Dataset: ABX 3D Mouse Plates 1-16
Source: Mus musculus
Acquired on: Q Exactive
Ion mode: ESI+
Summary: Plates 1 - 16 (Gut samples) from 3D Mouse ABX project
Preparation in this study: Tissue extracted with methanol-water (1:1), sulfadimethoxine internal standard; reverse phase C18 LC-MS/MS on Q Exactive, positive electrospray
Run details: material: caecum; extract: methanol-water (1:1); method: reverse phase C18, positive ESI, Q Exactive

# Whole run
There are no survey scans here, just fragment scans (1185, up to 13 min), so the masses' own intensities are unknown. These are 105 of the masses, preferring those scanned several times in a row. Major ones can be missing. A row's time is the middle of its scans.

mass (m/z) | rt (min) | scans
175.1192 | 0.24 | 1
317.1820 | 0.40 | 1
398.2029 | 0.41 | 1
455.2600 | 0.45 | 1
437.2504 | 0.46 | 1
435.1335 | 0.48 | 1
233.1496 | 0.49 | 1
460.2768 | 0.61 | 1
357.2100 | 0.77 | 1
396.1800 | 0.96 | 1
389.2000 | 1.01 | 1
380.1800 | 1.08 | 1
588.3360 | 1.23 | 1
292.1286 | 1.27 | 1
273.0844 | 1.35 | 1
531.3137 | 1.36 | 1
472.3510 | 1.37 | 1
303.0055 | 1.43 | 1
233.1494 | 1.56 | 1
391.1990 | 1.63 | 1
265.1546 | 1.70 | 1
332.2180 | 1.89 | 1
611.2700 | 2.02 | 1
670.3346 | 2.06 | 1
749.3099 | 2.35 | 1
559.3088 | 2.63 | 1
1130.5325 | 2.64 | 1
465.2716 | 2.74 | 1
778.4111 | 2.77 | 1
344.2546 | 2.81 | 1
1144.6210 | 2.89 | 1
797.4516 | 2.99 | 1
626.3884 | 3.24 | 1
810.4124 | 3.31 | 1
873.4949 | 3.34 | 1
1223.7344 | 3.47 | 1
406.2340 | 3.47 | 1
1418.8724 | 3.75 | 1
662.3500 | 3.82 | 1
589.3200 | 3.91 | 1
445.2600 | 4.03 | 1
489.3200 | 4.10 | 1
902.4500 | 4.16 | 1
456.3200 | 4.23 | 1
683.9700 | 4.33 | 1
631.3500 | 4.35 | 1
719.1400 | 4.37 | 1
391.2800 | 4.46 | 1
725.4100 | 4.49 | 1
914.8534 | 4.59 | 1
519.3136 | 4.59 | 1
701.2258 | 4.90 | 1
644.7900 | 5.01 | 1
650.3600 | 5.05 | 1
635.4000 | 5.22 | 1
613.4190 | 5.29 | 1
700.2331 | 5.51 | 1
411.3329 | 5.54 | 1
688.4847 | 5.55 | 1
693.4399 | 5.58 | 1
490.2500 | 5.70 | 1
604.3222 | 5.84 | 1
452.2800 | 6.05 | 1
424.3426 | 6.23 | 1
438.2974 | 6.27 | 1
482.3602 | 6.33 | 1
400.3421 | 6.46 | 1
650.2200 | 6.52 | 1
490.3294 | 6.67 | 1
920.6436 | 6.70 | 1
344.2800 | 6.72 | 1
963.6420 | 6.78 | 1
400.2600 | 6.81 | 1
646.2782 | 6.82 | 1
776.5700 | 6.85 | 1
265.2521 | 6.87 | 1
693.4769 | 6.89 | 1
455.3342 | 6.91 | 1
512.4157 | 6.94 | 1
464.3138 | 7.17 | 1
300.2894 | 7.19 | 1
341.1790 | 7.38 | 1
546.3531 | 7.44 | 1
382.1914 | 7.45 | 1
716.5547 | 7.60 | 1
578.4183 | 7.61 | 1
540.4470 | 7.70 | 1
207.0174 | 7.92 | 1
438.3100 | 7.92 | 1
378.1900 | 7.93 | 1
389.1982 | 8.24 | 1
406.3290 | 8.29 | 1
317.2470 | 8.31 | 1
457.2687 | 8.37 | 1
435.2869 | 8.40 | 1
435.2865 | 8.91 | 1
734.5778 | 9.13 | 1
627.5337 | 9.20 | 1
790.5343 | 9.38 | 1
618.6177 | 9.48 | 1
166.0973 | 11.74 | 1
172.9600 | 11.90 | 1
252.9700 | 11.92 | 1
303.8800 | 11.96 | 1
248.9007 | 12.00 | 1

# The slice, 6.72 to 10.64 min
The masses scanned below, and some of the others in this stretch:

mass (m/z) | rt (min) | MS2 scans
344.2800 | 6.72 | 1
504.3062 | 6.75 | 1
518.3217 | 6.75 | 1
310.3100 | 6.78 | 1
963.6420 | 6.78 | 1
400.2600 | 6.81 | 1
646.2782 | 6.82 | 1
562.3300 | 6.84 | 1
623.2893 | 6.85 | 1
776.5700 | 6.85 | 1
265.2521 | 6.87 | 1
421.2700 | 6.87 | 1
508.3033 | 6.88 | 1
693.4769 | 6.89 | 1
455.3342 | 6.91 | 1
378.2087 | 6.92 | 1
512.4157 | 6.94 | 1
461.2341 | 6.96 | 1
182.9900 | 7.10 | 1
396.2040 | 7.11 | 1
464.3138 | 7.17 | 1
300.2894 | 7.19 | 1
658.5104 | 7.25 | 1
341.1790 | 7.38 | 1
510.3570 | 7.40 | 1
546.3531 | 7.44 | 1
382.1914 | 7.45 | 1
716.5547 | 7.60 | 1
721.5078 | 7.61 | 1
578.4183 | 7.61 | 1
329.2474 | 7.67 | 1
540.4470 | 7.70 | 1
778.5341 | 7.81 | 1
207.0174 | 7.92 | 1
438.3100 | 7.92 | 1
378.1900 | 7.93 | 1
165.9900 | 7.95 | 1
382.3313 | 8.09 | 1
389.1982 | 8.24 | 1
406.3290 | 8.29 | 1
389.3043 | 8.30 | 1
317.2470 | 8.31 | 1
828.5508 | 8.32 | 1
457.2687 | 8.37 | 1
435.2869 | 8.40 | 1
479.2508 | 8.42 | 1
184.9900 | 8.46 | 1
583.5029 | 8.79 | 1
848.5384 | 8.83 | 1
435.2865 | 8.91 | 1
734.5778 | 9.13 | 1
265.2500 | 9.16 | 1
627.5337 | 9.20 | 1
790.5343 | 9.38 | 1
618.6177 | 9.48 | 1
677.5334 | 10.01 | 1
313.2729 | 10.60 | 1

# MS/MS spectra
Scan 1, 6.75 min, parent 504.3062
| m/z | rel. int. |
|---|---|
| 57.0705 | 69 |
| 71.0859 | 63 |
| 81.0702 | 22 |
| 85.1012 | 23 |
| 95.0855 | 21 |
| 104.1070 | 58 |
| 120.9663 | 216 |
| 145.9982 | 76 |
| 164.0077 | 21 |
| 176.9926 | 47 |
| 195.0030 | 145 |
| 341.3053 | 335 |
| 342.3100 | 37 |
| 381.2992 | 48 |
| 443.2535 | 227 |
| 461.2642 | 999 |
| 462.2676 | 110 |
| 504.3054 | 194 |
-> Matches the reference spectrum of LPE 18:0: C23H48NO7P, ion [M+Na]+. (lysophosphatidylethanolamine).
Assigned peaks: 504.3054: C23H48NNaO7P+ precursor; 461.2642: C21H43NaO7P+ (C2H5N lost); 443.2535: C21H41NaO6P+ (C2H7NO lost); 381.2992: C21H42NaO4+ (C2H6NO3P lost); 341.3053: C21H41O3+ (C2H7NNaO4P lost); 195.0030: C3H9NaO6P+; 176.9926: C3H7NaO5P+; 164.0077: C2H8NNaO4P+; 145.9982: C2H6NNaO3P+

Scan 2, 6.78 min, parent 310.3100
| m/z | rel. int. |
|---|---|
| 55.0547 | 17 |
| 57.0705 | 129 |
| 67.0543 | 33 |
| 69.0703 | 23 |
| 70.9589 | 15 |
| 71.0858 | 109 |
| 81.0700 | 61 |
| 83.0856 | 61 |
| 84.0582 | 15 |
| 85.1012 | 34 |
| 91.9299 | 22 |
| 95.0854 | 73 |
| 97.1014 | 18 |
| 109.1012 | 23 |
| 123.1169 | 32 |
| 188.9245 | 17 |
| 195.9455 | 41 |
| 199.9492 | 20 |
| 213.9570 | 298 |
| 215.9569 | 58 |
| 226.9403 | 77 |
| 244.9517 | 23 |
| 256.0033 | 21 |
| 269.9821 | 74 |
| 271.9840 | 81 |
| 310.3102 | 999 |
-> Best ion formula, uncertain: C20H40NO+. A better scan would help confirm this.

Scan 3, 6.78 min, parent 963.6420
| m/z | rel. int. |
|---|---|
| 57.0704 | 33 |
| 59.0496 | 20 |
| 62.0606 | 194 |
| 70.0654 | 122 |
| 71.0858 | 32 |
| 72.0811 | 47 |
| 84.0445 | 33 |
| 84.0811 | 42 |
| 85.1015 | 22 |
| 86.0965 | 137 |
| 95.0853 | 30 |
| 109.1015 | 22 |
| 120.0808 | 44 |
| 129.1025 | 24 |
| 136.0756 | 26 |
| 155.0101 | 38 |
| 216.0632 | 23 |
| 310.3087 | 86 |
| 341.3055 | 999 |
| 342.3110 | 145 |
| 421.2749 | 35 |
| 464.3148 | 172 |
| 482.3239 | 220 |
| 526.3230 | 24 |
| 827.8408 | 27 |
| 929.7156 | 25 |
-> Elutes with scan 1, and the two masses fit one molecule, C23H48NO7P, as [M+Na]+ there and [2M+H]+ here. The ion is then C46H97N2O14P2+.
Assigned peaks: 482.3239: C23H49NO7P+; 341.3055: C21H41O3+; 120.0808: C8H10N+; 86.0965: C5H12N+; 84.0811: C5H10N+; 72.0811: C4H10N+; 70.0654: C4H8N+; 62.0606: C2H8NO+

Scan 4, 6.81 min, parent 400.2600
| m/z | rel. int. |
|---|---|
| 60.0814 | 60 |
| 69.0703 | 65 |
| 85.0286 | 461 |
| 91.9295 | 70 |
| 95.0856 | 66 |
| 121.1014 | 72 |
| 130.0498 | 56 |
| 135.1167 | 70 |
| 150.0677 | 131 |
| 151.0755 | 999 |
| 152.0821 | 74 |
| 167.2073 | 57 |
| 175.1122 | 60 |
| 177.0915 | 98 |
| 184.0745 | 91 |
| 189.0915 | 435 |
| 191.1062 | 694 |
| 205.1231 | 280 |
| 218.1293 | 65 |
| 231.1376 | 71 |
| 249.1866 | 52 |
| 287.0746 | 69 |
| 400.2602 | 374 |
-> Fragments with one fitting formula: 152.0821 C7H10N3O+, 135.1167 C10H15+, 130.0498 C5H8NO3+, 121.1014 C9H13+, 95.0856 C7H11+, 85.0286 C4H5O2+, 69.0703 C5H9+, 60.0814 C3H10N+. Ranked ion formulas (unconfirmed): C21H39NO4P+, score 0.35; C23H34N3O3+, score 0.15. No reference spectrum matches.

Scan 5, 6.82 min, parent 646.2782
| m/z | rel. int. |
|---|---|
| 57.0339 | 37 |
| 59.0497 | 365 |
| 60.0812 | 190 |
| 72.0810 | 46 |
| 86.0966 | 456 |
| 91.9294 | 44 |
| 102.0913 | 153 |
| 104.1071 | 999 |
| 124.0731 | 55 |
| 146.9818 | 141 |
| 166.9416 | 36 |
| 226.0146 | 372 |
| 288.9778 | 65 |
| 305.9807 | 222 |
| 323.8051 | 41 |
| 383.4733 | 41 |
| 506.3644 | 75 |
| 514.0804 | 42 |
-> Fragments with one fitting formula: 104.1071 C5H14NO+, 102.0913 C5H12NO+, 86.0966 C5H12N+, 60.0812 C3H10N+, 59.0497 C3H7O+. No confident formula. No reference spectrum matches.

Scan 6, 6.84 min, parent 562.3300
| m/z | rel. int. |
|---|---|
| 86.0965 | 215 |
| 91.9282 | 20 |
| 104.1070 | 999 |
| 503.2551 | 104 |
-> Tentatively the lipid LPC 18:0 (C26H54NO7P, [M+K]+). (p = 0.56).
Assigned peaks: 503.2551: C23H45KO7P+ (C3H9N lost); 104.1070: C5H14NO+; 86.0965: C5H12N+

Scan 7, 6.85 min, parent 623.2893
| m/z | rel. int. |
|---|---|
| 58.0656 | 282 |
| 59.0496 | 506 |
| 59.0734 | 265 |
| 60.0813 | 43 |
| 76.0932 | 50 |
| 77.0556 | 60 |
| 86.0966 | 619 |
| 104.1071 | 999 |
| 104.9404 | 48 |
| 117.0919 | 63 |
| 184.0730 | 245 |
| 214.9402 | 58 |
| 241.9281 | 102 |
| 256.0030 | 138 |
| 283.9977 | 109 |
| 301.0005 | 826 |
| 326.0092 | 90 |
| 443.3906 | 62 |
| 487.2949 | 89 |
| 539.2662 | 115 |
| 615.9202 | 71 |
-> Fragments with one fitting formula: 104.1071 C5H14NO+, 86.0966 C5H12N+, 59.0496 C3H7O+, 58.0656 C3H8N+. No confident formula. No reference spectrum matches.

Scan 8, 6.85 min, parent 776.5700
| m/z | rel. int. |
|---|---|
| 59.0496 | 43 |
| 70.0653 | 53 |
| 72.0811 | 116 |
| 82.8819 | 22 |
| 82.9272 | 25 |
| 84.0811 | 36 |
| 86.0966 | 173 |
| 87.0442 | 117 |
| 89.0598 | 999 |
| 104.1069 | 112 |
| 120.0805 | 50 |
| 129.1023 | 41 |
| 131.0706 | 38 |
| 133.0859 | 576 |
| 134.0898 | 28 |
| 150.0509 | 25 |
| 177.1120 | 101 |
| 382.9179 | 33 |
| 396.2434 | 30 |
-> Best ion formula, uncertain: C38H82NO14+. (p = 0.59).
Assigned peaks: 177.1120: C8H17O4+; 133.0859: C6H13O3+; 89.0598: C4H9O2+; 87.0442: C4H7O2+; 59.0496: C3H7O+
Ranked candidates for C38H78O14 [M+NH4]+: CCCCCCCCCCCCOCCOCCOCCOCCOCCOCCOCCOCCOCCOCCOCCOCCOCCO, p=0.46; other, p=0.54

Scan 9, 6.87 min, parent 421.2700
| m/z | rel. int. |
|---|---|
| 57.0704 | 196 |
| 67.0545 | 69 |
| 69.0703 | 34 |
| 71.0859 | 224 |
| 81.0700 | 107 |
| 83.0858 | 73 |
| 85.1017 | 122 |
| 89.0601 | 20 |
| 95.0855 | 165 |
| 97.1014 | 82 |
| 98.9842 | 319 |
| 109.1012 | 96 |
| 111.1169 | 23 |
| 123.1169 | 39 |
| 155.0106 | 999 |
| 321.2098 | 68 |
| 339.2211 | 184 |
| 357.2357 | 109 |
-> Best ion formula, uncertain: C21H42O6P+. (p = 0.74).
Assigned peaks: 155.0106: C3H8O5P+; 109.1012: C8H13+; 98.9842: H4O4P+; 97.1014: C7H13+; 95.0855: C7H11+; 85.1017: C6H13+; 83.0858: C6H11+; 81.0700: C6H9+; 71.0859: C5H11+; 67.0545: C5H7+; 57.0704: C4H9+
Ranked candidates for C21H41O6P [M+H]+: CPA(18:0/0:0), CCCCCCCCCCCCCCCCCC(=O)OCC1COP(=O)(O)O1, p=0.41; other, p=0.59

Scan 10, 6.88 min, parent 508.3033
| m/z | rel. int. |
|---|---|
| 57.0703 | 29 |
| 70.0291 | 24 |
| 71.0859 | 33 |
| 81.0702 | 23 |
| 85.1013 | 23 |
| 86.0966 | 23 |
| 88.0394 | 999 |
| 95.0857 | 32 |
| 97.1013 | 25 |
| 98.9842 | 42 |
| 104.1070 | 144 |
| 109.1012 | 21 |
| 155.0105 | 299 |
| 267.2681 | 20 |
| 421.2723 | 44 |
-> Best ion formula, uncertain: C24H47NO8P+. (p = 0.81). Likely class: Glycerophospholipids.
Assigned peaks: 421.2723: C21H42O6P+ (C3H5NO2 lost); 155.0105: C3H8O5P+; 104.1070: C5H14NO+; 98.9842: H4O4P+; 88.0394: C3H6NO2+

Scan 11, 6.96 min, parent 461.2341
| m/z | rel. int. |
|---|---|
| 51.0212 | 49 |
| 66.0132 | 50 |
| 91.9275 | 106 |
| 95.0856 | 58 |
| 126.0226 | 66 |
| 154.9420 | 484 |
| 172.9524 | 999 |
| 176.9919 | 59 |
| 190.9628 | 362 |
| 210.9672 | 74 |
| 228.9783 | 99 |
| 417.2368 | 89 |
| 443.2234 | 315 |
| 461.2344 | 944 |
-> Precursor loses H2O to 443.2234. Fragments with one fitting formula: 95.0856 C7H11+. No confident formula. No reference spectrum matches.

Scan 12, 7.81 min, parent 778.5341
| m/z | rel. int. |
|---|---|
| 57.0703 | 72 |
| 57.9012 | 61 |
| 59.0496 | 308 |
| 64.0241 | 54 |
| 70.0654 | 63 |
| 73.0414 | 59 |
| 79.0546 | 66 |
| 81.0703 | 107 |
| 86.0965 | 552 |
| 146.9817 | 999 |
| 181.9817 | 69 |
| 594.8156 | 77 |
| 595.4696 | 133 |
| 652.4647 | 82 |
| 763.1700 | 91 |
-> Tentatively the lipid PC 34:3 (C42H78NO8P, [M+Na]+). (p = 0.58).
Assigned peaks: 181.9817: CH6NNaO6P+; 146.9817: C2H5NaO4P+; 86.0965: C5H12N+; 81.0703: C6H9+; 79.0546: C6H7+; 70.0654: C4H8N+; 59.0496: C3H7O+; 57.0703: C4H9+

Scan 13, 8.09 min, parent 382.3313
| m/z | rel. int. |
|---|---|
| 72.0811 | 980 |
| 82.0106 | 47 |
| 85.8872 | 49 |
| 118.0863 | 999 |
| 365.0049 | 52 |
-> Tentatively the lipid FA 18:1 amide of norvaline (C23H43NO3, [M+H]+). (p = 0.51).
Assigned peaks: 118.0863: C5H12NO2+; 72.0811: C4H10N+

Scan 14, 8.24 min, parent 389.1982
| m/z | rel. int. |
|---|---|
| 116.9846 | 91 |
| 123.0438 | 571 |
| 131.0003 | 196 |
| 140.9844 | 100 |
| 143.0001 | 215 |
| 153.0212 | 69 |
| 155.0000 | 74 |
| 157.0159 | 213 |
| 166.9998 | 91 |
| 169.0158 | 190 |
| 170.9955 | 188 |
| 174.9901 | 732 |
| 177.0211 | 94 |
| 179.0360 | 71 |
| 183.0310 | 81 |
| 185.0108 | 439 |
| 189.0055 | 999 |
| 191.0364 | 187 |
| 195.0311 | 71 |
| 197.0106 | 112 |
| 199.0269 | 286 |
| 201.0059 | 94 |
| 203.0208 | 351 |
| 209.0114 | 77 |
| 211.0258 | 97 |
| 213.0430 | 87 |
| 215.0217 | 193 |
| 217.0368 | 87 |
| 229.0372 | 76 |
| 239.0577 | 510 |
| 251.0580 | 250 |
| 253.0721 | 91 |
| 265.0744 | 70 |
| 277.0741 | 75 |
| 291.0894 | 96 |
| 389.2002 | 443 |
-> Reads as metal adduct ion. (p = 0.86)

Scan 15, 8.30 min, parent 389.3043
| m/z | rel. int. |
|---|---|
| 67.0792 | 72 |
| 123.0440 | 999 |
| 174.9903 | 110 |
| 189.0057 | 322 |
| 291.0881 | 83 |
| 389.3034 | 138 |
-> Best ion formula, uncertain: C25H41O3+. (p = 0.72).
Assigned peaks: 389.3034: C25H41O3+ precursor; 123.0440: C7H7O2+

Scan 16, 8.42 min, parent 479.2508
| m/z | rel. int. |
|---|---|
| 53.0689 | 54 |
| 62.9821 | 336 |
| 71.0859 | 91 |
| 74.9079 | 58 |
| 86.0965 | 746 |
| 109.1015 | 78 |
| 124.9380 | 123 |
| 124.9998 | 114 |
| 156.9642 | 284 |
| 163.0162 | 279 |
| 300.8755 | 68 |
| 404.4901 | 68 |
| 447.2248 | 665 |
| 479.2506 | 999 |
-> Precursor loses CH4O to 447.2248. Fragments with one fitting formula: 109.1015 C8H13+, 86.0965 C5H12N+, 71.0859 C5H11+. No confident formula. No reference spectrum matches.

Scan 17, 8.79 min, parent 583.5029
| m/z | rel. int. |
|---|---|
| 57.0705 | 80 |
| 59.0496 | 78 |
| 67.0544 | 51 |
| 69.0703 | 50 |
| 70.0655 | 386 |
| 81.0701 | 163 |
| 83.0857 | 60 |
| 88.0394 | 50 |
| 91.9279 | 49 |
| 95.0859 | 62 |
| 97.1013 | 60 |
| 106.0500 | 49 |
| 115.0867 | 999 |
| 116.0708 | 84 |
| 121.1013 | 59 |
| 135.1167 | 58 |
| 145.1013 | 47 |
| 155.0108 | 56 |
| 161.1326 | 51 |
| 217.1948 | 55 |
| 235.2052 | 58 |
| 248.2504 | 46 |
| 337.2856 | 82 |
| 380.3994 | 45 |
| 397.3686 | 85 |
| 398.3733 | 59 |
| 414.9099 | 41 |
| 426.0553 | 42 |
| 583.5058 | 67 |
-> Best ion formula, uncertain: C34H67N2O5+. (p = 0.63). Likely class: Carboxylic acids and derivatives.
Assigned peaks: 583.5058: C34H67N2O5+ precursor; 397.3686: C25H49O3+ (C9H18N2O2 lost); 337.2856: C20H37N2O2+; 235.2052: C16H27O+; 217.1948: C16H25+; 161.1326: C12H17+; 145.1013: C11H13+; 135.1167: C10H15+; 121.1013: C9H13+; 116.0708: C5H10NO2+; 115.0867: C5H11N2O+; 106.0500: C3H8NO3+; 97.1013: C7H13+; 95.0859: C7H11+; 88.0394: C3H6NO2+; 83.0857: C6H11+; 81.0701: C6H9+; 70.0655: C4H8N+; 69.0703: C5H9+; 67.0544: C5H7+; 59.0496: C3H7O+; 57.0705: C4H9+
Ranked candidates for C34H66N2O5 [M+H]+: 5-amino-2-(9-decanoyloxynonadecanoylamino)pentanoic acid, CCCCCCCCCCC(CCCCCCCC(=O)NC(CCCN)C(=O)O)OC(=O)CCCCCCCCC, p=0.16; 5-amino-2-(9-undecanoyloxyoctadecanoylamino)pentanoic acid, CCCCCCCCCCC(=O)OC(CCCCCCCCC)CCCCCCCC(=O)NC(CCCN)C(=O)O, p=0.15; 5-amino-2-(9-dodecanoyloxyheptadecanoylamino)pentanoic acid, CCCCCCCCCCCC(=O)OC(CCCCCCCC)CCCCCCCC(=O)NC(CCCN)C(=O)O, p=0.08; 5-amino-2-(8-tridecanoyloxyhexadecanoylamino)pentanoic acid, CCCCCCCCCCCCC(=O)OC(CCCCCCCC)CCCCCCC(=O)NC(CCCN)C(=O)O, p=0.05; 5-amino-2-(7-nonadecanoyloxydecanoylamino)pentanoic acid, CCCCCCCCCCCCCCCCCCC(=O)OC(CCC)CCCCCC(=O)NC(CCCN)C(=O)O, p=0.05; other, p=0.51

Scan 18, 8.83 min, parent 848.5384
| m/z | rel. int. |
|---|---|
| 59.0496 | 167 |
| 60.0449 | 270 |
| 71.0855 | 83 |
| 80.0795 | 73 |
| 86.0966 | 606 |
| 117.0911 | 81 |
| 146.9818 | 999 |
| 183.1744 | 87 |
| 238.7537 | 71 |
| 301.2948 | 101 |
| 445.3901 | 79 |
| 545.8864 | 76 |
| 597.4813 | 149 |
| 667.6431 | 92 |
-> Fragments with one fitting formula: 117.0911 C6H13O2+, 86.0966 C5H12N+, 71.0855 C5H11+, 60.0449 C2H6NO+, 59.0496 C3H7O+. No confident formula. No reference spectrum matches.

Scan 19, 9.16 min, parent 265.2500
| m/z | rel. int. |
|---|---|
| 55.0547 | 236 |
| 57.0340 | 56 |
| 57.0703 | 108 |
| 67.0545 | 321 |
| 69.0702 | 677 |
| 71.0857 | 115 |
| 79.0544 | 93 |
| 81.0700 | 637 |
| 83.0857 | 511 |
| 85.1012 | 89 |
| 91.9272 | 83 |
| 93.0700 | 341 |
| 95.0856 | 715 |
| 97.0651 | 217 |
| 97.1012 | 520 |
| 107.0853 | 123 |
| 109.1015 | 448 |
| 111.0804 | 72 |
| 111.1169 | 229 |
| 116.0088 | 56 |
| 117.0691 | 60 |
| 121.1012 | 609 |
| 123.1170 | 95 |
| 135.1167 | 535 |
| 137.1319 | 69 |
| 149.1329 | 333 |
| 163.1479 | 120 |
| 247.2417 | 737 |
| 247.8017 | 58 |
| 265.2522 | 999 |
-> Fragments with one fitting formula: 137.1319 C10H17+, 85.1012 C6H13+, 71.0857 C5H11+, 57.0703 C4H9+, 57.0340 C3H5O+, 55.0547 C4H7+. No confident formula. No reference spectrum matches.

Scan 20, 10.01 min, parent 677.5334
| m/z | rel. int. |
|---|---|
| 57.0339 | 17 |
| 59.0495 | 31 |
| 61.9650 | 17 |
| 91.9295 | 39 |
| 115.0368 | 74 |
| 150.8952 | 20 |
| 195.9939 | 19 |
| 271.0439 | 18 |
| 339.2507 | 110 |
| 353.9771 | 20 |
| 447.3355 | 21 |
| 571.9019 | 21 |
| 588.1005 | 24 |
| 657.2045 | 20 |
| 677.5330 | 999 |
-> Fragments with one fitting formula: 59.0495 C3H7O+, 57.0339 C3H5O+. No confident formula. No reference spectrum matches.

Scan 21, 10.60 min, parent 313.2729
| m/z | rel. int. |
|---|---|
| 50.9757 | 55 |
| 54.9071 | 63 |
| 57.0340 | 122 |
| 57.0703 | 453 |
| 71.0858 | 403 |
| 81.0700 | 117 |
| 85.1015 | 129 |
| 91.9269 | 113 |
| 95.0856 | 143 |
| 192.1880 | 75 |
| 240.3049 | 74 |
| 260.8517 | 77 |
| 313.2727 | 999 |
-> Likely the lipid MG 16:0 (C19H38O4, [M+H-H2O]+). (p = 0.72).
Assigned peaks: 313.2727: C19H37O3+ precursor; 95.0856: C7H11+; 85.1015: C6H13+; 81.0700: C6H9+; 71.0858: C5H11+; 57.0703: C4H9+; 57.0340: C3H5O+

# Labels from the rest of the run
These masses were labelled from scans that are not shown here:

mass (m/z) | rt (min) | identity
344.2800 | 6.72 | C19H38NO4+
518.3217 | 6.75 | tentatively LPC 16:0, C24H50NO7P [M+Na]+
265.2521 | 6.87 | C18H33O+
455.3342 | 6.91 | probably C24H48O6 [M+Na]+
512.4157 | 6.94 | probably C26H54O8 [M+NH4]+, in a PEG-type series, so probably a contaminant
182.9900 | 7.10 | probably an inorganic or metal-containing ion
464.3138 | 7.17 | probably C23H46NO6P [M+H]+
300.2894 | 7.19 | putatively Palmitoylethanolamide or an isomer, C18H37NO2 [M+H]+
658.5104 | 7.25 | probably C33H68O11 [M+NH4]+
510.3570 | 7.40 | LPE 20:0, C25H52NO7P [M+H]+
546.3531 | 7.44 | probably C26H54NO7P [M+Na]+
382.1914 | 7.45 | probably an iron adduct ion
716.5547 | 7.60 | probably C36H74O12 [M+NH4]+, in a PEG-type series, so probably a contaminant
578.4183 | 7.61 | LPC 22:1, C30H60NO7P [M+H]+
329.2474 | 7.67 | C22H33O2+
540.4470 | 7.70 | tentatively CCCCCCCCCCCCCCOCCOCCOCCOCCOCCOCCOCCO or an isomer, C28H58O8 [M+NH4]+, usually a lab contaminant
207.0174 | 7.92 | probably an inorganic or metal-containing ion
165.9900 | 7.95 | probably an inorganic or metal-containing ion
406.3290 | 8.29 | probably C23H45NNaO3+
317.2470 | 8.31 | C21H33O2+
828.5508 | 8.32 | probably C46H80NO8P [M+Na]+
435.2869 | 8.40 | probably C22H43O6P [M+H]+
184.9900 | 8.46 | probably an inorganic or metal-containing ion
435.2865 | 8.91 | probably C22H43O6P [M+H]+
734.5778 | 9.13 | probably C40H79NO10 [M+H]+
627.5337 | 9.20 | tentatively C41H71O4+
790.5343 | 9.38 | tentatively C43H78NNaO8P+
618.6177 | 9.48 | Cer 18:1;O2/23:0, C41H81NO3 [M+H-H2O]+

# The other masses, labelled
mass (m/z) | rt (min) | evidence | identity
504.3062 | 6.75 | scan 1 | putatively LPE 18:0, C23H48NO7P [M+Na]+
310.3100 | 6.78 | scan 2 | tentatively C20H40NO+
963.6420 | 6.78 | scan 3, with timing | probably [2M+H]+ of the molecule that gives 504.3062 (putatively LPE 18:0)
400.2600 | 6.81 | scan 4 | unknown
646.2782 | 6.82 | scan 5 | unknown
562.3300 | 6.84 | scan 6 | tentatively LPC 18:0, C26H54NO7P [M+K]+
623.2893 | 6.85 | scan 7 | unknown
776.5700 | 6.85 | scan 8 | tentatively C38H82NO14+, in a PEG-type series, so probably a contaminant
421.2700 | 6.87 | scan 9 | tentatively C21H42O6P+
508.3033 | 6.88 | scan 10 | tentatively C24H47NO8P+
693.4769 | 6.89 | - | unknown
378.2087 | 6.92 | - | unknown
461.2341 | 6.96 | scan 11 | unknown
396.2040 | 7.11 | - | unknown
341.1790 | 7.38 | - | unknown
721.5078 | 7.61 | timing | probably [M+Na]+ of the molecule that gives 716.5547 (C36H74O12), in a PEG-type series, so probably a contaminant
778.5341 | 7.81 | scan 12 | tentatively PC 34:3, C42H78NO8P [M+Na]+
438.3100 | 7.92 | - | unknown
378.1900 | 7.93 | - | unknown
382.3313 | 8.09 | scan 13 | tentatively FA 18:1 amide of norvaline, C23H43NO3 [M+H]+
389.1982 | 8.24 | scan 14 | probably a metal adduct ion
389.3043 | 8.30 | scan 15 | tentatively C25H41O3+
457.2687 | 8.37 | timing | probably [M+Na]+ of the molecule that gives 435.2869 (C22H43O6P)
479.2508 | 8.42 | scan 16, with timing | probably [M+2Na-H]+ of the molecule that gives 435.2869 (C22H43O6P)
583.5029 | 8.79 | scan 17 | tentatively C34H67N2O5+
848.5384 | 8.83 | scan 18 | unknown
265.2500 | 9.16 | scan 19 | unknown
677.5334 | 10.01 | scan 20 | unknown
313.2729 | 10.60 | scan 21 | likely MG 16:0, C19H38O4 [M+H-H2O]+

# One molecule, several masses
- At 6.75 min, 2 masses probably come from one molecule, putatively LPE 18:0 (C23H48NO7P): 504.3062 [M+Na]+ and 963.6420 [2M+H]+.
- At 7.60 min, 2 masses probably come from one molecule, C36H74O12, in a PEG-type series, so probably a contaminant: 716.5547 [M+NH4]+ and 721.5078 [M+Na]+.
- At 8.40 min, 3 masses probably come from one molecule, C22H43O6P: 435.2869 [M+H]+, 457.2687 [M+Na]+ and 479.2508 [M+2Na-H]+.